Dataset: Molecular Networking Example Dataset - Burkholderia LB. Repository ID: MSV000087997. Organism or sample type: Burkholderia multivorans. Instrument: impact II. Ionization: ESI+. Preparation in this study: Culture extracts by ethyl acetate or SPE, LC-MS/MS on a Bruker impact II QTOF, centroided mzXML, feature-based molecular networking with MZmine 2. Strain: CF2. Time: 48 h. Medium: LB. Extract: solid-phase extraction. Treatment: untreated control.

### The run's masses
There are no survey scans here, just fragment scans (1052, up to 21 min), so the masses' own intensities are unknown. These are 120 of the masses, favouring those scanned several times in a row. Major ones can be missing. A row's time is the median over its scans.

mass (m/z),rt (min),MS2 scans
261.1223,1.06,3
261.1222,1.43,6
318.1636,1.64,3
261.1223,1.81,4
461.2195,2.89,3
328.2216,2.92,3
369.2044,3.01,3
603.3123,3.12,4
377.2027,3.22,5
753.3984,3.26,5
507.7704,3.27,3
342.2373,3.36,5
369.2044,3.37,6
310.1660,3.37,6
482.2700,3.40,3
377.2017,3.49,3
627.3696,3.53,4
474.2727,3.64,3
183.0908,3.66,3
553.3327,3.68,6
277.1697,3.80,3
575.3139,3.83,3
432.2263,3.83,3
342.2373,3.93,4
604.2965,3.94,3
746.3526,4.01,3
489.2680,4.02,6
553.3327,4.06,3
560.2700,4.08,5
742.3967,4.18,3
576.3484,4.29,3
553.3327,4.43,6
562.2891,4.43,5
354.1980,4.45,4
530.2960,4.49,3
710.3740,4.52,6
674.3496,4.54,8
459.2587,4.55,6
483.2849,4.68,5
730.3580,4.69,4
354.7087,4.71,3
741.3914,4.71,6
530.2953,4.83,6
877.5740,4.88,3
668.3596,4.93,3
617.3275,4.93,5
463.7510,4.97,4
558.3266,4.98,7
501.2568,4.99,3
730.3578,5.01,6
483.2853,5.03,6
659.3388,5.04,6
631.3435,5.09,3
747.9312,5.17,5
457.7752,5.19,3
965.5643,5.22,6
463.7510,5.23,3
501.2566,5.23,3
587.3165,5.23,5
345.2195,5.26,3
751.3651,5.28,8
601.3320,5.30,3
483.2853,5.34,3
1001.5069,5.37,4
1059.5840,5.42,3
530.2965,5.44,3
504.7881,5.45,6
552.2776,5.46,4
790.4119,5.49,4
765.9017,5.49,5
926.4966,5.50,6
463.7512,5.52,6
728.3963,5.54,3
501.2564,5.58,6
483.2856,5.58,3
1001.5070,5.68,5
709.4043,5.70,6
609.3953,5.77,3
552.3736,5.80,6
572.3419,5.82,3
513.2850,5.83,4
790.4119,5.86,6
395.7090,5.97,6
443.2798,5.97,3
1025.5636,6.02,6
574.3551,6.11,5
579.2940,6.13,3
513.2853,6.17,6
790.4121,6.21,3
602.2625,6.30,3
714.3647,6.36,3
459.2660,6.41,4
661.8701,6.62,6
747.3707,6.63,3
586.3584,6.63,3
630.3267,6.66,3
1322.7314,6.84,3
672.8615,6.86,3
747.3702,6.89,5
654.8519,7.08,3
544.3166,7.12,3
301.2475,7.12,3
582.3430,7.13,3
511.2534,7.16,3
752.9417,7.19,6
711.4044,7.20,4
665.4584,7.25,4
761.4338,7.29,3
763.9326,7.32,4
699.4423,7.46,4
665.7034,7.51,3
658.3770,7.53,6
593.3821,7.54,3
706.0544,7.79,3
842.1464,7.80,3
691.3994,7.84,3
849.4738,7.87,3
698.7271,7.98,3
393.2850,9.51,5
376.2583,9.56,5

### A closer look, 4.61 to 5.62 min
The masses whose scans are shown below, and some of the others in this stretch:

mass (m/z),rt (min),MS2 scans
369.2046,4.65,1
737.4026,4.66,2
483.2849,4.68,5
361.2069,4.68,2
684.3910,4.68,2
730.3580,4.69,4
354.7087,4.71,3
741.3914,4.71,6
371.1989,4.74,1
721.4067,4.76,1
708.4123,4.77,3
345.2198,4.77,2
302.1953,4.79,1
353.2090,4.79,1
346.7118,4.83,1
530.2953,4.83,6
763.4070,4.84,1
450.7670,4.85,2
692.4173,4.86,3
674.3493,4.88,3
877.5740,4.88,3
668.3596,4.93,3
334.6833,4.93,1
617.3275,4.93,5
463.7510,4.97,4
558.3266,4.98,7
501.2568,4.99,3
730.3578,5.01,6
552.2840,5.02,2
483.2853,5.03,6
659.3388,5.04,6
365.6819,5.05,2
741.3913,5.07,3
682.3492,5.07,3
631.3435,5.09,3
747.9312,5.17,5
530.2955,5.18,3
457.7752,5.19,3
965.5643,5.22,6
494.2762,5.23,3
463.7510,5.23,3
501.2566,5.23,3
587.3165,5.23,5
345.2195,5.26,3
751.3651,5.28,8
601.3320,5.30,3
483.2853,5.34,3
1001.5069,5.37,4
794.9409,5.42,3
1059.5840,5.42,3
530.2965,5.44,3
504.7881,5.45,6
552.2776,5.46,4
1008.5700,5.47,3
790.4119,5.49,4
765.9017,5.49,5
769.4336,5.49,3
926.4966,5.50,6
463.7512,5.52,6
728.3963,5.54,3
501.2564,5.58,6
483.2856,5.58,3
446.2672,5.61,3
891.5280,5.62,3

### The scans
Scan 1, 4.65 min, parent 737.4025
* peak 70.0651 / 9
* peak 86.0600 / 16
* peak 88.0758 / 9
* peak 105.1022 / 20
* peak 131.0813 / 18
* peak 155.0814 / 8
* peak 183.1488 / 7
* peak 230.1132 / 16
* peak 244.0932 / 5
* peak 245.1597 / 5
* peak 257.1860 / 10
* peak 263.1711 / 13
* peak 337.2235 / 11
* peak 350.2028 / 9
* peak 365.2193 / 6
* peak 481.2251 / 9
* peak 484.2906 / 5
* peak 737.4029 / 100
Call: Low-mass fragments fit 105.1022 C4H13N2O+, 88.0758 C4H10NO+, 86.0600 C4H8NO+, 70.0651 C4H8N+. Possible markers: 70.0651 (proline immonium). No confident formula. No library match.

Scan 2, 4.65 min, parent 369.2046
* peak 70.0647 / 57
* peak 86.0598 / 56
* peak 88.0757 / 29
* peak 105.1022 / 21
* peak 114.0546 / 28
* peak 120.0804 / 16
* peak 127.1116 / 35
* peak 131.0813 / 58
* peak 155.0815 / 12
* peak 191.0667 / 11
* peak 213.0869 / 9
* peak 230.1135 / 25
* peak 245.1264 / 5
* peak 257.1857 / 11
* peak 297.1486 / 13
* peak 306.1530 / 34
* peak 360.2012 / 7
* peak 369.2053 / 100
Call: Low-mass fragments fit 105.1022 C4H13N2O+, 88.0757 C4H10NO+, 86.0598 C4H8NO+, 70.0647 C4H8N+. Possible markers: 70.0647 (proline immonium). No confident formula. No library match.

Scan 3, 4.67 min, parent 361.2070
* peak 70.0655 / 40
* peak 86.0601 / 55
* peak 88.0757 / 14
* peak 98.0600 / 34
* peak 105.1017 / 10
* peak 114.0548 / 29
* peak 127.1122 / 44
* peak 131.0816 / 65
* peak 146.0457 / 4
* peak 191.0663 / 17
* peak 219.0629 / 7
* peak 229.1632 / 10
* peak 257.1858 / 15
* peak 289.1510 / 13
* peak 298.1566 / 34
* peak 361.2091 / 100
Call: Neutral losses: C5H8O4 to 229.1632. Low-mass fragments fit 105.1017 C4H13N2O+, 88.0757 C4H10NO+, 86.0601 C4H8NO+, 70.0655 C4H8N+. Possible markers: 70.0655 (proline immonium). Formula candidates: C15H29N4O6+, score 0.10. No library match.

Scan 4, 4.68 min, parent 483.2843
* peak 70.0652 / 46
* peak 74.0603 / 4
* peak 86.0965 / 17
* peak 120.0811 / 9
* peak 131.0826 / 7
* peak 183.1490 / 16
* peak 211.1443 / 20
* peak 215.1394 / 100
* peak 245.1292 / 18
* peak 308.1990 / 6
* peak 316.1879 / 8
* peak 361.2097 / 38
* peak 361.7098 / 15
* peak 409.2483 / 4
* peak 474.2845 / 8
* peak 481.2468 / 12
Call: Low-mass fragments fit 120.0811 C8H10N+, 86.0965 C5H12N+, 70.0652 C4H8N+. Possible markers: 86.0965 (leucine or isoleucine immonium), 70.0652 (proline immonium). Formula candidates: C28H39N2O5+, score 0.16. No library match.

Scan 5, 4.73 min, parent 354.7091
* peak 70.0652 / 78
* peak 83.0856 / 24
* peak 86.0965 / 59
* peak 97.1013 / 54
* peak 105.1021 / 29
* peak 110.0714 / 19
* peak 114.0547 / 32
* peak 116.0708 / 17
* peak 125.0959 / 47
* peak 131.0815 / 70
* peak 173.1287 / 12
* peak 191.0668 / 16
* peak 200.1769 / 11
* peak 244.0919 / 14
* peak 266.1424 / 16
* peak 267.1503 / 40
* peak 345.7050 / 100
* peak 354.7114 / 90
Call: Low-mass fragments fit 116.0708 C5H10NO2+, 105.1021 C4H13N2O+, 97.1013 C7H13+, 86.0965 C5H12N+, 83.0856 C6H11+, 70.0652 C4H8N+. Possible markers: 86.0965 (leucine or isoleucine immonium), 70.0652 (proline immonium). No confident formula. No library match.

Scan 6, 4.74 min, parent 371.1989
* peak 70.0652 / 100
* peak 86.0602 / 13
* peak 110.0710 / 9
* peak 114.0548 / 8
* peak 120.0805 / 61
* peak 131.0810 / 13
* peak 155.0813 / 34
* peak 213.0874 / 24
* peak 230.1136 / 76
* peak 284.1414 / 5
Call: Low-mass fragments fit 86.0602 C4H8NO+, 70.0652 C4H8N+. Possible markers: 70.0652 (proline immonium). Formula candidates: C18H31N2O4S+, score 0.21. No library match.

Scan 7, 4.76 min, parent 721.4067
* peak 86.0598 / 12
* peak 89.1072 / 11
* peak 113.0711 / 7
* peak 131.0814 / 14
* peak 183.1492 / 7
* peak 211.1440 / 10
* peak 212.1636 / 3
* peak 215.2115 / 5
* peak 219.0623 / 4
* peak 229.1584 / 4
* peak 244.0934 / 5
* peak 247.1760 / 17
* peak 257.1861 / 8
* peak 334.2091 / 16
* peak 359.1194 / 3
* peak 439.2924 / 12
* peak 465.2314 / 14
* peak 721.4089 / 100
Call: Low-mass fragments fit 113.0711 C5H9N2O+, 89.1072 C4H13N2+, 86.0598 C4H8NO+. No confident formula. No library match.

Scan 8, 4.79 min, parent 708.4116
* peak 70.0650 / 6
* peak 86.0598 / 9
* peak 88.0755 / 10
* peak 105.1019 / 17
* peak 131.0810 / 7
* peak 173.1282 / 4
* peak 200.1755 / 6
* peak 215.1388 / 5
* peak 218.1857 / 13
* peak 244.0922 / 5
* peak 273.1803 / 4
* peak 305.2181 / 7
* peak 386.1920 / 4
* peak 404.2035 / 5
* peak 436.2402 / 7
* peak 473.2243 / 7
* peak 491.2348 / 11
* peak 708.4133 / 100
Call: Low-mass fragments fit 105.1019 C4H13N2O+, 88.0755 C4H10NO+, 86.0598 C4H8NO+, 70.0650 C4H8N+. Possible markers: 70.0650 (proline immonium). No confident formula. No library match.

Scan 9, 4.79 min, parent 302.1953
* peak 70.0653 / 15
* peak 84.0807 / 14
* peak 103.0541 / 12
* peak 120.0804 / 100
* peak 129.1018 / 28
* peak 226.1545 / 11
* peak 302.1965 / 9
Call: Low-mass fragments fit 84.0807 C5H10N+, 70.0653 C4H8N+. No confident formula. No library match.

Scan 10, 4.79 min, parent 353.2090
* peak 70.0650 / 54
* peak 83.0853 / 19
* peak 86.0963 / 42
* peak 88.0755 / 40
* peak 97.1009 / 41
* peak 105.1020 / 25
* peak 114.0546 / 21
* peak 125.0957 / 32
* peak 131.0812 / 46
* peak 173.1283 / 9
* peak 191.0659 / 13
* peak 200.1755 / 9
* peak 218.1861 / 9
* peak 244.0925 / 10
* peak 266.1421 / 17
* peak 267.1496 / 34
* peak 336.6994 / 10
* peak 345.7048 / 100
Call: Low-mass fragments fit 105.1020 C4H13N2O+, 97.1009 C7H13+, 88.0755 C4H10NO+, 86.0963 C5H12N+, 83.0853 C6H11+, 70.0650 C4H8N+. Possible markers: 86.0963 (leucine or isoleucine immonium), 70.0650 (proline immonium). No confident formula. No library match.

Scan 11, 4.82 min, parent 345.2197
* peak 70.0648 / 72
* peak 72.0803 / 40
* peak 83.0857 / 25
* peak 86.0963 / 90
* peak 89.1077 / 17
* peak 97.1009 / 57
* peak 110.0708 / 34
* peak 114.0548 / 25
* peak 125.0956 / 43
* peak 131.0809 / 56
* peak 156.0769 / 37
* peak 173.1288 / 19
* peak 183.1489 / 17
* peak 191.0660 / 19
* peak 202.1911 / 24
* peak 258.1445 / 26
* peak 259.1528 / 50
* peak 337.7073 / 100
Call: Low-mass fragments fit 97.1009 C7H13+, 89.1077 C4H13N2+, 86.0963 C5H12N+, 83.0857 C6H11+, 72.0803 C4H10N+, 70.0648 C4H8N+. Possible markers: 86.0963 (leucine or isoleucine immonium), 70.0648 (proline immonium). No confident formula. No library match.

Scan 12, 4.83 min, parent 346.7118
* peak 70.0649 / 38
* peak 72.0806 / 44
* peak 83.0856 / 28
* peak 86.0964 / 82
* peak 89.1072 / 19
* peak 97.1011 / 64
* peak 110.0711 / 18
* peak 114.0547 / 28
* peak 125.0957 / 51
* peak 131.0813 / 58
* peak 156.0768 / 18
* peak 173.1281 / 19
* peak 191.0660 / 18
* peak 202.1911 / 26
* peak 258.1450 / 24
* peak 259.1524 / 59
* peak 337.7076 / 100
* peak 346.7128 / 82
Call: Low-mass fragments fit 97.1011 C7H13+, 89.1072 C4H13N2+, 86.0964 C5H12N+, 83.0856 C6H11+, 72.0806 C4H10N+, 70.0649 C4H8N+. Possible markers: 86.0964 (leucine or isoleucine immonium), 70.0649 (proline immonium). No confident formula. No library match.

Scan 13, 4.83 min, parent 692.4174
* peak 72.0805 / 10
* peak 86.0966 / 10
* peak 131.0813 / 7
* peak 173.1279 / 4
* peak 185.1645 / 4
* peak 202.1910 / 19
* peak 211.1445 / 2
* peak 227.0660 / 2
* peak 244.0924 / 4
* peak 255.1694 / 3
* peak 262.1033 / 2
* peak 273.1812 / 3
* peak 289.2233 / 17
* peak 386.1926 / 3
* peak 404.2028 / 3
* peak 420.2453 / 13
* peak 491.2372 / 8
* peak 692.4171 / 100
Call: Low-mass fragments fit 86.0966 C5H12N+, 72.0805 C4H10N+. Possible markers: 86.0966 (leucine or isoleucine immonium). No confident formula. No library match.

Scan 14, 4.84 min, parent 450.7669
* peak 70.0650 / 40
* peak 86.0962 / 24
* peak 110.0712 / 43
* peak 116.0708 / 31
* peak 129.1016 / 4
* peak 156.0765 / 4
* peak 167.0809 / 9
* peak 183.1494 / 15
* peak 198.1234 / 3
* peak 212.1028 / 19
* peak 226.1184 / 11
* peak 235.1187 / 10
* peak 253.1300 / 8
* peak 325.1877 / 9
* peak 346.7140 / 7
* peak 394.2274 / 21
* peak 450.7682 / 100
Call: Low-mass fragments fit 116.0708 C5H10NO2+, 86.0962 C5H12N+, 70.0650 C4H8N+. Possible markers: 86.0962 (leucine or isoleucine immonium), 70.0650 (proline immonium). No confident formula. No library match.

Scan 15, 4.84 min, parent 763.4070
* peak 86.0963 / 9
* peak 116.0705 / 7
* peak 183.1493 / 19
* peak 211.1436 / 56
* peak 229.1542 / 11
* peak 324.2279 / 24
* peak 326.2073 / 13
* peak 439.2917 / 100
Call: Low-mass fragments fit 116.0705 C5H10NO2+, 86.0963 C5H12N+. No confident formula. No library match.

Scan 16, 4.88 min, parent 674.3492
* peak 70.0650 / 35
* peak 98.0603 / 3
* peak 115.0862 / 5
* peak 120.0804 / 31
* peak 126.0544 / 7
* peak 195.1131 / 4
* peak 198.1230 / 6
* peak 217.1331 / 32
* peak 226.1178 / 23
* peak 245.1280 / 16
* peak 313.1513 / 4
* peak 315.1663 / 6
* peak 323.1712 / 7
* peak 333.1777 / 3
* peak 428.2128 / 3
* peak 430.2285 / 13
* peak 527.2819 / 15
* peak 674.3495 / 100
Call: Likely CC(C)C(NC(=O)C(CO)NC(=O)C(CCC(N)=O)NC(=O)C1CCCN1C(=O)C1CCCN1C(=O)C(N)Cc1ccccc1)C(=O)O or a close isomer (C32H47N7O9, [M+H]+). Confidence 0.76.
Peak assignments: 70.0650 = C4H8N+ | 98.0603 = C5H8NO+ | 115.0862 = C5H11N2O+ | 120.0804 = C8H10N+ | 126.0544 = C6H8NO2+ | 195.1131 = C10H15N2O2+ | 198.1230 = C9H16N3O2+ | 217.1331 = C13H17N2O+ | 226.1178 = C10H16N3O3+ | 245.1280 = C14H17N2O2+ | 674.3495 = precursor

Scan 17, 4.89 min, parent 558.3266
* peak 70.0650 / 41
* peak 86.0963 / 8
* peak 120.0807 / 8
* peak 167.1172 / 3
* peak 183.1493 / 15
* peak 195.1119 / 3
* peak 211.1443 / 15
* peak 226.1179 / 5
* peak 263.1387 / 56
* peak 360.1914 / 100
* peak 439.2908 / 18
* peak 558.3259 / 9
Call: Likely CC(C)C(N)C(=O)NC(C(=O)N1CCCC1C(=O)N1CCCC1C(=O)NC(Cc1ccccc1)C(=O)O)C(C)C or a close isomer (C29H43N5O6, [M+H]+). Confidence 0.75.
Peak assignments: 70.0650 = C4H8N+ | 86.0963 = C5H12N+ | 120.0807 = C8H10N+ | 226.1179 = C10H16N3O3+ | 263.1387 = C14H19N2O3+ | 360.1914 = C19H26N3O4+ | 558.3259 = precursor

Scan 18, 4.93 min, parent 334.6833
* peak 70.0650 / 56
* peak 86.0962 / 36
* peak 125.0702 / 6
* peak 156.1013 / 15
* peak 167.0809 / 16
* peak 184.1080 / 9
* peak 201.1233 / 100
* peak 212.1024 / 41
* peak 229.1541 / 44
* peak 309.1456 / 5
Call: Low-mass fragments fit 86.0962 C5H12N+, 70.0650 C4H8N+. Possible markers: 86.0962 (leucine or isoleucine immonium), 70.0650 (proline immonium). No confident formula. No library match.

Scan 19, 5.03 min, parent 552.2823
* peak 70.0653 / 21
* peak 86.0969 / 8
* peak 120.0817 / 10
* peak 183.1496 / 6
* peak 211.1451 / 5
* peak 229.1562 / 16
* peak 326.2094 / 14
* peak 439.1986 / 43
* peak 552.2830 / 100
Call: Ion C27H39N5NaO6+, likely [M+Na]+ of C27H39N5O6; structure open. Another ion of the same compound would help confirm this. Confidence 0.78.
Peak assignments: 70.0653 = C4H8N+ | 86.0969 = C5H12N+ | 120.0817 = C8H10N+ | 552.2830 = precursor

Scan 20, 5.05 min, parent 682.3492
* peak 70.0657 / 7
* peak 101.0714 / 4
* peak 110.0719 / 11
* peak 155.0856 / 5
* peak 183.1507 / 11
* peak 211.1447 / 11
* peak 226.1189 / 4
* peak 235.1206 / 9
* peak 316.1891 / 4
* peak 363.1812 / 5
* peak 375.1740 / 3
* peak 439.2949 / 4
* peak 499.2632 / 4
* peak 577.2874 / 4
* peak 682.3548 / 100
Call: Low-mass fragments fit 155.0856 C12H11+, 101.0714 C4H9N2O+, 70.0657 C4H8N+. Possible markers: 70.0657 (proline immonium). No confident formula. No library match.

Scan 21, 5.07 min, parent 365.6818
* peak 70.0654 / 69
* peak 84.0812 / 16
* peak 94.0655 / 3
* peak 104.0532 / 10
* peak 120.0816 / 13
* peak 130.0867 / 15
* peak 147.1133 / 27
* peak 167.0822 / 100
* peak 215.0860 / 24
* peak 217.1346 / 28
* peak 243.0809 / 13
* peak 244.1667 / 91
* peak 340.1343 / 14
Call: Low-mass fragments fit 84.0812 C5H10N+, 70.0654 C4H8N+. Possible markers: 84.0812 (lysine or pipecolate immonium), 70.0654 (proline immonium). No confident formula. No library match.

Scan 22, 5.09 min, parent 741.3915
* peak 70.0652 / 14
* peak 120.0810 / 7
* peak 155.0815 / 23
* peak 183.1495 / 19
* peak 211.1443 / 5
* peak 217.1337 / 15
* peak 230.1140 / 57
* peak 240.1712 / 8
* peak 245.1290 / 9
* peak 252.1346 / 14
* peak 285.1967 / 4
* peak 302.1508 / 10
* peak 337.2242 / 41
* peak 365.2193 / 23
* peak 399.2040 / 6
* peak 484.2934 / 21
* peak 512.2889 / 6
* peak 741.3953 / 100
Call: Ion C36H53N8O9+, likely [M+H]+ of C36H52N8O9; structure open. Confidence 0.87.
Ranked candidates for C36H52N8O9 [M+H]+: 0.47 CCC(C)C(NC(=O)C1CCCN1C(=O)CNC(=O)C1CCCN1C(=O)C(N)Cc1ccccc1)C(=O)N1CCCC1C(=O)NC(CC(N)=O)C(=O)O | 0.53 none of these
Peak assignments: 70.0652 = C4H8N+ | 120.0810 = C8H10N+ | 155.0815 = C7H11N2O2+ | 217.1337 = C13H17N2O+ | 240.1712 = C12H22N3O2+ | 252.1346 = C12H18N3O3+ | 741.3953 = precursor

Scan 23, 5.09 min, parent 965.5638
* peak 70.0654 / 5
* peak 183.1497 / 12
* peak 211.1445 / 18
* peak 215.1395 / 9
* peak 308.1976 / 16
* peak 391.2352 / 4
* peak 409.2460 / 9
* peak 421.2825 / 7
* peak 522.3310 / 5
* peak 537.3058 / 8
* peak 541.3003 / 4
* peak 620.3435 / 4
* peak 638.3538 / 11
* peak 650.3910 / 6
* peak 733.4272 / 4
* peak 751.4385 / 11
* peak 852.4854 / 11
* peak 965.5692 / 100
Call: [M+H]+ of C45H76N10O13; a weak lead is CCC(C)C(N)C(=O)N1CCCC1C(=O)N1CCCC1C(=O)NC(CC(C)C)C(=O)NC(C(=O)NC(CCC(N)=O)C(=O)NC(C(=O)N1CCCC1C(=O)NC(C(=O)O)C(C)C)C(C)O)C(C)O or something close to it. Confidence 0.51. Likely class: Polypeptides.
Peak assignments: 70.0654 = C4H8N+ | 215.1395 = C10H19N2O3+ | 965.5692 = precursor

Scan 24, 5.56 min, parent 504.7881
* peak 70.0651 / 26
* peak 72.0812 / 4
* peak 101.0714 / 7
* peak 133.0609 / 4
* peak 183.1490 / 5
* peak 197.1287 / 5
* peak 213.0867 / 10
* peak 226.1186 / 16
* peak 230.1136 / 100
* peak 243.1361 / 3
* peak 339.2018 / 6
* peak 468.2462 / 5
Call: Low-mass fragments fit 101.0714 C4H9N2O+, 70.0651 C4H8N+. Possible markers: 70.0651 (proline immonium). No confident formula. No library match.

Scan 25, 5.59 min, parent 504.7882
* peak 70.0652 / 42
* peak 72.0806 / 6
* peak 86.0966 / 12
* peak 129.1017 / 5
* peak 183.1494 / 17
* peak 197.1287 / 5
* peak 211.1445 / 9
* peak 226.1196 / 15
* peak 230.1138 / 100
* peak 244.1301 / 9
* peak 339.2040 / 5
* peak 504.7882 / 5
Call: Low-mass fragments fit 86.0966 C5H12N+, 72.0806 C4H10N+, 70.0652 C4H8N+. Possible markers: 70.0652 (proline immonium). No confident formula. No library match.

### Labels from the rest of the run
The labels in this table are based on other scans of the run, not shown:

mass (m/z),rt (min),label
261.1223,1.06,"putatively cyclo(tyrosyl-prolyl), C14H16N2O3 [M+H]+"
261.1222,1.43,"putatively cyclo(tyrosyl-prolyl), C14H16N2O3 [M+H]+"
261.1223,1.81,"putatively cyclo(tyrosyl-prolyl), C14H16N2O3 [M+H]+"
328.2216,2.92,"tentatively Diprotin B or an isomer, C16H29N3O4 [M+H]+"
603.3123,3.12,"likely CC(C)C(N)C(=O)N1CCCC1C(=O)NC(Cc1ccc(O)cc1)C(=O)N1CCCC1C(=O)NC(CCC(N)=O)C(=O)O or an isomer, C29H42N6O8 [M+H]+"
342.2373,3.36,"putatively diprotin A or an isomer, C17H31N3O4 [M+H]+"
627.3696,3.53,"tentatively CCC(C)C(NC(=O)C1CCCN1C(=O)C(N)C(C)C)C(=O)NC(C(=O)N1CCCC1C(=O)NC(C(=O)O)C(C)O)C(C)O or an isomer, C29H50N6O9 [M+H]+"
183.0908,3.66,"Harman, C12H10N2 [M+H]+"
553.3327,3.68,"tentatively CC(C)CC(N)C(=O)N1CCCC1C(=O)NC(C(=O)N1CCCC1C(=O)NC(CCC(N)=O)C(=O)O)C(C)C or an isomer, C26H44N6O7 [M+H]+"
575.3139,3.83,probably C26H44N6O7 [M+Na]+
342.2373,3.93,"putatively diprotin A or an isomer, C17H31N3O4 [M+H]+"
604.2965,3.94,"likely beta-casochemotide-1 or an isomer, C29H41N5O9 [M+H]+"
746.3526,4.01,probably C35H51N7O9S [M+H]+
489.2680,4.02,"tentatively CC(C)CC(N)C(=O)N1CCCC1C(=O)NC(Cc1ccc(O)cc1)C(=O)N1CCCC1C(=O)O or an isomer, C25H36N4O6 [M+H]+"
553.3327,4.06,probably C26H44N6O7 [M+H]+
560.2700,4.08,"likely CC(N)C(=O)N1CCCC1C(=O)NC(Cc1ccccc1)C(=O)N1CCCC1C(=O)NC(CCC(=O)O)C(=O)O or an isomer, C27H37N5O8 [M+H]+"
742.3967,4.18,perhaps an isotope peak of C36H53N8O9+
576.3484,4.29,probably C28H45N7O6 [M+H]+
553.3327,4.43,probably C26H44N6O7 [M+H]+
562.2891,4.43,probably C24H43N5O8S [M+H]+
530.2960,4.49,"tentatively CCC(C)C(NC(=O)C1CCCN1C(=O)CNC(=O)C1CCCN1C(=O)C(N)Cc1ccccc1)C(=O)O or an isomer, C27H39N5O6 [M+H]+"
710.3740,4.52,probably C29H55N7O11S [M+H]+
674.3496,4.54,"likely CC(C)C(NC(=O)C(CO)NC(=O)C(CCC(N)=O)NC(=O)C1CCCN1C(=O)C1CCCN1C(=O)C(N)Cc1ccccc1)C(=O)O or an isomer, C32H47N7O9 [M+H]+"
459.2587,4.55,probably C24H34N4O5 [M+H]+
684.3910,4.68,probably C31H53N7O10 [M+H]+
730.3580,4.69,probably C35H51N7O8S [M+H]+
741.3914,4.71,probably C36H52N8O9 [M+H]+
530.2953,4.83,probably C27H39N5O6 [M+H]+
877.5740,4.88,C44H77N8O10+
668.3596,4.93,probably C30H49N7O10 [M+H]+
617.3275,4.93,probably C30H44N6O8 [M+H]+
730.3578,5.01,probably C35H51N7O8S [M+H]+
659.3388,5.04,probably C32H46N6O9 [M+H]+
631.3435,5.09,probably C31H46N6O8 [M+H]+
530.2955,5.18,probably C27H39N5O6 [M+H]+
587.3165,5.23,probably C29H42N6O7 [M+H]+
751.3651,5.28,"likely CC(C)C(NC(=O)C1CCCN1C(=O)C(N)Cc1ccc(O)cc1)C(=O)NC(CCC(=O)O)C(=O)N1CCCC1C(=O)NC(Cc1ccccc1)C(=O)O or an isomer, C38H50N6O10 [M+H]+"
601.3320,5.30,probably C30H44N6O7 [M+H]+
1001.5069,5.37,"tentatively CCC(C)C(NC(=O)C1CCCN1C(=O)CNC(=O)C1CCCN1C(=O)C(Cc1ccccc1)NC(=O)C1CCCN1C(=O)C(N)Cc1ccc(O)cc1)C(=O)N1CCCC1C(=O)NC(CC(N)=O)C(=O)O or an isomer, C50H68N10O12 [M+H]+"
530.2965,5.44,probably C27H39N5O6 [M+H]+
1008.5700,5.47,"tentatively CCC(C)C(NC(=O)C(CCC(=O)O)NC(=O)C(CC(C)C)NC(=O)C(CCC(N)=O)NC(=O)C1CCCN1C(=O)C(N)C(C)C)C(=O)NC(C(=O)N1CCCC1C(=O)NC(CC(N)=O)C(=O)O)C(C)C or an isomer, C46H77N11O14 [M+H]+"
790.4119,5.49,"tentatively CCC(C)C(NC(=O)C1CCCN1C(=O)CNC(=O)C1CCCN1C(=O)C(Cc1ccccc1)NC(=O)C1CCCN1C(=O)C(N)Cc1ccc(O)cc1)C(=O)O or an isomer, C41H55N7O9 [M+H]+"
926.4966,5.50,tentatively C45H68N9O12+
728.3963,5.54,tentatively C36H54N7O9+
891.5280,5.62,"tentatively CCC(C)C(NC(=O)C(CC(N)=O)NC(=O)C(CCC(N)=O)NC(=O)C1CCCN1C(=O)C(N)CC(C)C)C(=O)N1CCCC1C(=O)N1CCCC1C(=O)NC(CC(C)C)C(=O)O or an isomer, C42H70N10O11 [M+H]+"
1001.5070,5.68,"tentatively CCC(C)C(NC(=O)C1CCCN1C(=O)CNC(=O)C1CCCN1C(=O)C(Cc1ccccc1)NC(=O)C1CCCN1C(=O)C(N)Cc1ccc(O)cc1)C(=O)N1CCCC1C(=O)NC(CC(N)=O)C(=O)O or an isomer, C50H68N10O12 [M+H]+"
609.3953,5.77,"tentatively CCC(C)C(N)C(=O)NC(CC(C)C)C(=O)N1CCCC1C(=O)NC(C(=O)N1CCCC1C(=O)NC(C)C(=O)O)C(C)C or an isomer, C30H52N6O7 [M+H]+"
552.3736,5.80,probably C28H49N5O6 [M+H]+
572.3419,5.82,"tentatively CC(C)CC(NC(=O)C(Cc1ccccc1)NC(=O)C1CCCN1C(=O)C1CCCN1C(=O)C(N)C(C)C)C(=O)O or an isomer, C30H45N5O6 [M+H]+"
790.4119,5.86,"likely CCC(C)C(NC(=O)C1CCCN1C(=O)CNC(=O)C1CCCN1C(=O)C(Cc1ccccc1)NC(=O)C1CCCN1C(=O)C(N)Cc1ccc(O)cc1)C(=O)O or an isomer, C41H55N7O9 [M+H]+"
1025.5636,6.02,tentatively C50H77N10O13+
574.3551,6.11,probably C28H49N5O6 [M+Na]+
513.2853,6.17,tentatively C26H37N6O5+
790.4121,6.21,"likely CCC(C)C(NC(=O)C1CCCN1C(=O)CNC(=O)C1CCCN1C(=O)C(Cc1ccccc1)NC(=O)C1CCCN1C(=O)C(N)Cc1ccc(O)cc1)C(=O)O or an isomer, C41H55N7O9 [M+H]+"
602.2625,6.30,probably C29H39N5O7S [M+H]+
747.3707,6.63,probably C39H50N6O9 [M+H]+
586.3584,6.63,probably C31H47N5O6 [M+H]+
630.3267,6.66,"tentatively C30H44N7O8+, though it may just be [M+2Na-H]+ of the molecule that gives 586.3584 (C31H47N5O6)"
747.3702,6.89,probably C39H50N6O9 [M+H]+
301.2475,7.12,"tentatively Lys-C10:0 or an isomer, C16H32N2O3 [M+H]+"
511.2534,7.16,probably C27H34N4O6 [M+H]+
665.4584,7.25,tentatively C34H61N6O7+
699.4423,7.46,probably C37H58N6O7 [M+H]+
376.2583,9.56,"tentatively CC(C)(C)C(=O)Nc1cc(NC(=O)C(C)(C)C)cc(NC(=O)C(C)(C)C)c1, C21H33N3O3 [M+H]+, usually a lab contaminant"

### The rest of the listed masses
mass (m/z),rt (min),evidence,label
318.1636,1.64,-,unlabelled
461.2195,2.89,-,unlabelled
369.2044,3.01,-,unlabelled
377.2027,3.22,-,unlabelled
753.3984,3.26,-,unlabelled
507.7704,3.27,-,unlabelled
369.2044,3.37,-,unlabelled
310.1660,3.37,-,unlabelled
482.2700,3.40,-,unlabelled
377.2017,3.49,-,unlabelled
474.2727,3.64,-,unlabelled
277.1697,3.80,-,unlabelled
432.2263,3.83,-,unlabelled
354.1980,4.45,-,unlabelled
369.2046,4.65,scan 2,unlabelled
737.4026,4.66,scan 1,unlabelled
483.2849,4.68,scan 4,unlabelled
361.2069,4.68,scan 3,unlabelled
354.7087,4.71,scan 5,unlabelled
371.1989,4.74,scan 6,unlabelled
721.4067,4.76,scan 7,unlabelled
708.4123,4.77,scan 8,unlabelled
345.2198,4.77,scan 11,unlabelled
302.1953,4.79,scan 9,unlabelled
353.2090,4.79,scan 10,unlabelled
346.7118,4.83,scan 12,unlabelled
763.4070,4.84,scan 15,unlabelled
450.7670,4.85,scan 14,unlabelled
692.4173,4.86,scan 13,unlabelled
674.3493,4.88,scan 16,"likely CC(C)C(NC(=O)C(CO)NC(=O)C(CCC(N)=O)NC(=O)C1CCCN1C(=O)C1CCCN1C(=O)C(N)Cc1ccccc1)C(=O)O or an isomer, C32H47N7O9 [M+H]+"
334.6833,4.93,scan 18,unlabelled
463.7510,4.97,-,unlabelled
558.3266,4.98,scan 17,"likely CC(C)C(N)C(=O)NC(C(=O)N1CCCC1C(=O)N1CCCC1C(=O)NC(Cc1ccccc1)C(=O)O)C(C)C or an isomer, C29H43N5O6 [M+H]+"
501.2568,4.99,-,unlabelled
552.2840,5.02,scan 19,probably C27H39N5O6 [M+Na]+
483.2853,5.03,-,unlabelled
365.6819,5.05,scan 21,unlabelled
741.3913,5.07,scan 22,probably C36H52N8O9 [M+H]+
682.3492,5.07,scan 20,unlabelled
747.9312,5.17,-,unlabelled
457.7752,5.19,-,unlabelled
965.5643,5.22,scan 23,"tentatively CCC(C)C(N)C(=O)N1CCCC1C(=O)N1CCCC1C(=O)NC(CC(C)C)C(=O)NC(C(=O)NC(CCC(N)=O)C(=O)NC(C(=O)N1CCCC1C(=O)NC(C(=O)O)C(C)C)C(C)O)C(C)O or an isomer, C45H76N10O13 [M+H]+"
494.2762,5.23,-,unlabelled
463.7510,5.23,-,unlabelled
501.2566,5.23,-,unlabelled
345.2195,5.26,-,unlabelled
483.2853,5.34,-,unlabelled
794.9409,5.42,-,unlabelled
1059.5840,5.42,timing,probably [2M+H]+ of the molecule that gives 530.2965 (C27H39N5O6)
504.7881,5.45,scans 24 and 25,unlabelled
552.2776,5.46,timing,probably [M+Na]+ of the molecule that gives 530.2965 (C27H39N5O6)
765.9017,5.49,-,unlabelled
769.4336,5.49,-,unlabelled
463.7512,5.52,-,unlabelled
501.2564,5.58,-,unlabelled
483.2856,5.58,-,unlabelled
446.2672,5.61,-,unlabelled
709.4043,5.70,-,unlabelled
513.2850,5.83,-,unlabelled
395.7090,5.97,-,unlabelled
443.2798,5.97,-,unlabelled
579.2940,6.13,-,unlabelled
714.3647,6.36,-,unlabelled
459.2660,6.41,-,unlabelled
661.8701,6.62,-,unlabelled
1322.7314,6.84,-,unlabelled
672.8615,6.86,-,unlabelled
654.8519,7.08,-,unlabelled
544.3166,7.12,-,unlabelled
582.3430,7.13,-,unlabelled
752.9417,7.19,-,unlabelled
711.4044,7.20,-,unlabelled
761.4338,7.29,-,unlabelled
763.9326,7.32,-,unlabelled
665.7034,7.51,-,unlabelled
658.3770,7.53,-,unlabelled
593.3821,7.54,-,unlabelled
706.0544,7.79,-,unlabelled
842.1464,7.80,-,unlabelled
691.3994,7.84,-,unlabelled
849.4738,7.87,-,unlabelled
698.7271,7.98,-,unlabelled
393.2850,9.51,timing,"probably [M+NH4]+ of the molecule that gives 376.2583 (C21H33N3O3), usually a lab contaminant"

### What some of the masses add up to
- At 5.44 min, 3 masses probably come from one molecule, C27H39N5O6: 530.2965 [M+H]+, 552.2776 [M+Na]+ and 1059.5840 [2M+H]+.
- At 9.56 min, 2 masses probably come from one molecule, tentatively CC(C)(C)C(=O)Nc1cc(NC(=O)C(C)(C)C)cc(NC(=O)C(C)(C)C)c1 (C21H33N3O3), usually a lab contaminant: 376.2583 [M+H]+ and 393.2850 [M+NH4]+.